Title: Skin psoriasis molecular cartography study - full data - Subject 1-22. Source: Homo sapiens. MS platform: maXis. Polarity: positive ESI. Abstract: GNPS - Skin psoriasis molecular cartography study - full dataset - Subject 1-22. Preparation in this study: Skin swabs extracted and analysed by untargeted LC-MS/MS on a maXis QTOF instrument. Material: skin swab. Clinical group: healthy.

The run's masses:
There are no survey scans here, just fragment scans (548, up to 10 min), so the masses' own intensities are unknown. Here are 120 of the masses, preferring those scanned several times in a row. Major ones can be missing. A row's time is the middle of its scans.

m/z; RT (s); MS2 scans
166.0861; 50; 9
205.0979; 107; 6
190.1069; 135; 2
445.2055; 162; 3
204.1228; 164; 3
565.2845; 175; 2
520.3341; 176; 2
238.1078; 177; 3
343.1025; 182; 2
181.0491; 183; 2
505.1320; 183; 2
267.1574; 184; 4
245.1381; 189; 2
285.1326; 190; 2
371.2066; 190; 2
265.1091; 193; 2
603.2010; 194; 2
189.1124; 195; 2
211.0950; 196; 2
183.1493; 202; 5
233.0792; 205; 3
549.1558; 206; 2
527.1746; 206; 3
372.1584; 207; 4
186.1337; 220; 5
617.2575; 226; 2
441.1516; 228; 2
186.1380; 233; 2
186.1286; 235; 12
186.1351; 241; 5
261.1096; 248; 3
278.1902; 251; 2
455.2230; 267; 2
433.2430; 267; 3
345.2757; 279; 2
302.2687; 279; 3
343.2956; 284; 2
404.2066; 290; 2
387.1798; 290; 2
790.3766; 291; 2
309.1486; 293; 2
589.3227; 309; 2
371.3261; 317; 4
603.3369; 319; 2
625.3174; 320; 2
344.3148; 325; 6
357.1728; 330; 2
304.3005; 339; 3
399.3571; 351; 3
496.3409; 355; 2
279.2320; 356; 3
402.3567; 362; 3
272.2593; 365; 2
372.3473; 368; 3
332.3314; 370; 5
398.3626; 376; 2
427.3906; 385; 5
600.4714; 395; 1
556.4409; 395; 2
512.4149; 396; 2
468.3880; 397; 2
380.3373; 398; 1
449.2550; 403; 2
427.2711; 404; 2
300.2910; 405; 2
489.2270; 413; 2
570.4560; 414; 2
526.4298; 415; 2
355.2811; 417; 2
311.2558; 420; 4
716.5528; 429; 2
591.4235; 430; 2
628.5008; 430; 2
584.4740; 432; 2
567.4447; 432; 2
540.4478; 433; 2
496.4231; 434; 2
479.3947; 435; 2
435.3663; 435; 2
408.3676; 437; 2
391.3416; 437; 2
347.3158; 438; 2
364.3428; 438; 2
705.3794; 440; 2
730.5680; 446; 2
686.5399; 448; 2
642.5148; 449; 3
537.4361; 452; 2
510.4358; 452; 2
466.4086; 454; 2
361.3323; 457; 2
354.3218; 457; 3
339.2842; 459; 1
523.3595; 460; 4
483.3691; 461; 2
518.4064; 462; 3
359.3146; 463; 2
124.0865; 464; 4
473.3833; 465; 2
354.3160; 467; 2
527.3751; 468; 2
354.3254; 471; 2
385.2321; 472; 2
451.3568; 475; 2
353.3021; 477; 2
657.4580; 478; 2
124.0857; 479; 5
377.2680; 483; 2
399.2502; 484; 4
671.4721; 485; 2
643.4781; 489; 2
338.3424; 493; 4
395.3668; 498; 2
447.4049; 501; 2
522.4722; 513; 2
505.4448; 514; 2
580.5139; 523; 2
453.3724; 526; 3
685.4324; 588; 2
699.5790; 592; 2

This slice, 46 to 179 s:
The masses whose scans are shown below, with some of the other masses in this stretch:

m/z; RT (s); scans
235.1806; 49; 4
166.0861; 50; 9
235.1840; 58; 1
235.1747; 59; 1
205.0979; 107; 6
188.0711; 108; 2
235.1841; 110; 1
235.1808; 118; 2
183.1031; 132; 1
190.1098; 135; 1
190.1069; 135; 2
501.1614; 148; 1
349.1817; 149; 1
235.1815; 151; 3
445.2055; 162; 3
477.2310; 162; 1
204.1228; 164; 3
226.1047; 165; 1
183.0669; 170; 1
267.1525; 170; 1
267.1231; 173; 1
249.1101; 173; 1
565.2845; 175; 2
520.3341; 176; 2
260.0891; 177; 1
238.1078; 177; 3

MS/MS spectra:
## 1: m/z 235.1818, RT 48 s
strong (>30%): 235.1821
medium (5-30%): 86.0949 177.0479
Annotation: Ion formula probably C14H23N2O+. A better scan would help confirm this.

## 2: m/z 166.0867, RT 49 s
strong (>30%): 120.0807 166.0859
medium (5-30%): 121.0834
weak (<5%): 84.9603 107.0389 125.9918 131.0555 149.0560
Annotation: Ion formula C9H12NO2+; adduct and structure open. A better scan would help confirm this.
Peak formulas, by exact mass: m/z 120.0807 C8H10N+; m/z 166.0859 C9H12NO2+ precursor

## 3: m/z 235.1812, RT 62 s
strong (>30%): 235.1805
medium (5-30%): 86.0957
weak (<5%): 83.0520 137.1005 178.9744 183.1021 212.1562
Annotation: Ion formula probably C14H23N2O+. Likely class: Benzene and substituted derivatives.
Peak formulas, by exact mass: m/z 86.0957 C5H12N+; m/z 235.1805 C14H23N2O+ precursor

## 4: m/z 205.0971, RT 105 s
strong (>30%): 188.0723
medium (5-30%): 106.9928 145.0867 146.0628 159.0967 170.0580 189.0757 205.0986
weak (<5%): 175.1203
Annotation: Ion formula C11H13N2O2+; adduct and structure open. A better scan would help confirm this.

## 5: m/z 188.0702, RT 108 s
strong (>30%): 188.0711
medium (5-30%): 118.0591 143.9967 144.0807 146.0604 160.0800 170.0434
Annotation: Ion formula C11H10NO2+; adduct and structure open.

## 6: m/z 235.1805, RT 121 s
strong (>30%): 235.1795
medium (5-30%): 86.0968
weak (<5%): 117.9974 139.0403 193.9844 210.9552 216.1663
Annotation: C14H23N2O+; most likely C14H22N2O as [M+H]+. No structure assigned. Likely class: Benzene and substituted derivatives.
Peak formulas, by exact mass: m/z 86.0968 C5H12N+; m/z 235.1795 C14H23N2O+ precursor

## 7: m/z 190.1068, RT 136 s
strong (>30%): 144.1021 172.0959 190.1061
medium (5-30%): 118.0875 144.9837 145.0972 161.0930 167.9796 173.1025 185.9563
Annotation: Ion formula C8H16NO4+; adduct and structure open. Likely class: Carboxylic acids and derivatives. A better scan would help confirm this.
Peak formulas, by exact mass: m/z 144.1021 C7H14NO2+; m/z 172.0959 C8H14NO3+; m/z 190.1061 C8H16NO4+ precursor

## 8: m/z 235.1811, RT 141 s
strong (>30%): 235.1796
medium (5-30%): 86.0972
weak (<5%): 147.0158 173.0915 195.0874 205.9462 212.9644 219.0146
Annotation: Ion formula probably C14H23N2O+.

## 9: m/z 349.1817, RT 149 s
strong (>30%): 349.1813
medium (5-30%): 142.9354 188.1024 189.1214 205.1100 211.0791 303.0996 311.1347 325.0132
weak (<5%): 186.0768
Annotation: Ion formula probably C18H23F2N4O+. A better scan would help confirm this.

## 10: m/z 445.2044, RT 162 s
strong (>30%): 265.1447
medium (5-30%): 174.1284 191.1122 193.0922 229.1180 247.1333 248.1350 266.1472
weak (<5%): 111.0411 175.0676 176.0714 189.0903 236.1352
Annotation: [M+H]+ of C21H32O10; a weak lead is dihydrophaseic acid 4-O-glucoside, CC(C=CC1(O)C2(C)COC1(C)CC(OC1OC(CO)C(O)C(O)C1O)C2)=CC(=O)O or something close to it. A better scan would help confirm this.
Ranked candidates for C21H32O10 [M+H]+: dihydrophaseic acid 4-O-glucoside, CC(C=CC1(O)C2(C)COC1(C)CC(OC1OC(CO)C(O)C(O)C1O)C2)=CC(=O)O: 0.40; something else: 0.60
Peak formulas, by exact mass: m/z 189.0903 C12H13O2+; m/z 247.1333 C15H19O3+; m/z 265.1447 C15H21O4+

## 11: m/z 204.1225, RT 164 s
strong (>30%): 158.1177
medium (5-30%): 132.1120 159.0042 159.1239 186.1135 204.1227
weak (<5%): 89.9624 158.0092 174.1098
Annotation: Ion formula C9H18NO4+; adduct and structure open. Likely class: Carboxylic acids and derivatives. A better scan would help confirm this.
Peak formulas, by exact mass: m/z 158.1177 C8H16NO2+; m/z 186.1135 C9H16NO3+; m/z 204.1227 C9H18NO4+ precursor

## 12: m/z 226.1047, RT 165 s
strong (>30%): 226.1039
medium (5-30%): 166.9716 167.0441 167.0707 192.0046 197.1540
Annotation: Ion formula C9H17NNaO4+; adduct and structure open. Another ion of the same compound would help confirm this.

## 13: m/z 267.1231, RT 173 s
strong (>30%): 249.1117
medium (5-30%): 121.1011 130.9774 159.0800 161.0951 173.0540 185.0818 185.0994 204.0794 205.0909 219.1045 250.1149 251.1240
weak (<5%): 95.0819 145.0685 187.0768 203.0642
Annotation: Ion formula probably C14H19O5+. A better scan would help confirm this.
Peak formulas, by exact mass: m/z 121.1011 C9H13+; m/z 159.0800 C11H11O+; m/z 161.0951 C11H13O+; m/z 185.0818 C9H13O4+; m/z 249.1117 C14H17O4+

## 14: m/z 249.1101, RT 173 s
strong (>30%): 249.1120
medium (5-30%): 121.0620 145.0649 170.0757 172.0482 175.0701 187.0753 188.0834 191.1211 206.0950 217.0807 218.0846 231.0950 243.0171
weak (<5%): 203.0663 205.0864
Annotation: Ion formula C14H17O4+; adduct and structure open. A better scan would help confirm this.

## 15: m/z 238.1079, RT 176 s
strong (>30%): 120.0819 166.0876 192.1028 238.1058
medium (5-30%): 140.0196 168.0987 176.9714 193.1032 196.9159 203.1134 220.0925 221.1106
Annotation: [M+H]+ of C12H15NO4; a weak lead is N-lactoyl-phenylalanine, CC(O)C(=O)NC(Cc1ccccc1)C(=O)O or something close to it. Likely class: Carboxylic acids and derivatives. A better scan would help confirm this.
Ranked candidates for C12H15NO4 [M+H]+: N-lactoyl-phenylalanine, CC(O)C(=O)NC(Cc1ccccc1)C(=O)O: 0.29; 3-hydroxypropionyl phenylalanine, O=C(CCO)NC(Cc1ccccc1)C(=O)O: 0.05; something else: 0.66
Peak formulas, by exact mass: m/z 192.1028 C11H14NO2+; m/z 238.1058 C12H16NO4+ precursor

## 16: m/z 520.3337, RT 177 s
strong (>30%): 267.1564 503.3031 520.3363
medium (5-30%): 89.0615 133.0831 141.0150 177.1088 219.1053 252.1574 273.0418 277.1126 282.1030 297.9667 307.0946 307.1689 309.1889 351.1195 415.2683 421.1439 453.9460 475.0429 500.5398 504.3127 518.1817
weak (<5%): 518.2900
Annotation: Ion formula C22H50NO12+; adduct and structure open. A better scan would help confirm this.

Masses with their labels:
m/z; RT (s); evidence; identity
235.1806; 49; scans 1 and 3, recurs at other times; tentatively C14H23N2O+ (perhaps background, or a peak's tail)
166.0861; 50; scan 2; probably C9H12NO2+
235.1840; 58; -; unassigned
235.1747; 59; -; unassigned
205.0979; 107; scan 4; probably C11H13N2O2+
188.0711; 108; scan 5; probably C11H10NO2+
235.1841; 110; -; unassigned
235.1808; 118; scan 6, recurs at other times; probably C14H22N2O [M+H]+ (perhaps background, or a peak's tail)
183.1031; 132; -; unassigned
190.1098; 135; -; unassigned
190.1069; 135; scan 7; probably C8H16NO4+
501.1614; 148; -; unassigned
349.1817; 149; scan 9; tentatively C18H23F2N4O+
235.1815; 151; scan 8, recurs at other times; tentatively C14H23N2O+ (perhaps background, or a peak's tail)
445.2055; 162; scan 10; tentatively dihydrophaseic acid 4-O-glucoside or an isomer, C21H32O10 [M+H]+
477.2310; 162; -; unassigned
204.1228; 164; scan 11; probably C9H18NO4+
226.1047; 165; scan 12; probably C9H17NNaO4+
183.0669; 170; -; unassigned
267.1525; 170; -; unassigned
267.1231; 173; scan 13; tentatively C14H19O5+
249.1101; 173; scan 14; probably C14H17O4+
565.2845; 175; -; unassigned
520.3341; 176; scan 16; probably C22H50NO12+
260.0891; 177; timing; probably [M+Na]+ of the molecule that gives 238.1078 (tentatively N-lactoyl-phenylalanine or an isomer)
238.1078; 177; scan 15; tentatively N-lactoyl-phenylalanine or an isomer, C12H15NO4 [M+H]+

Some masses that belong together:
- At 177 s, 2 masses probably come from one molecule, tentatively N-lactoyl-phenylalanine or an isomer (C12H15NO4): 238.1078 [M+H]+ and 260.0891 [M+Na]+.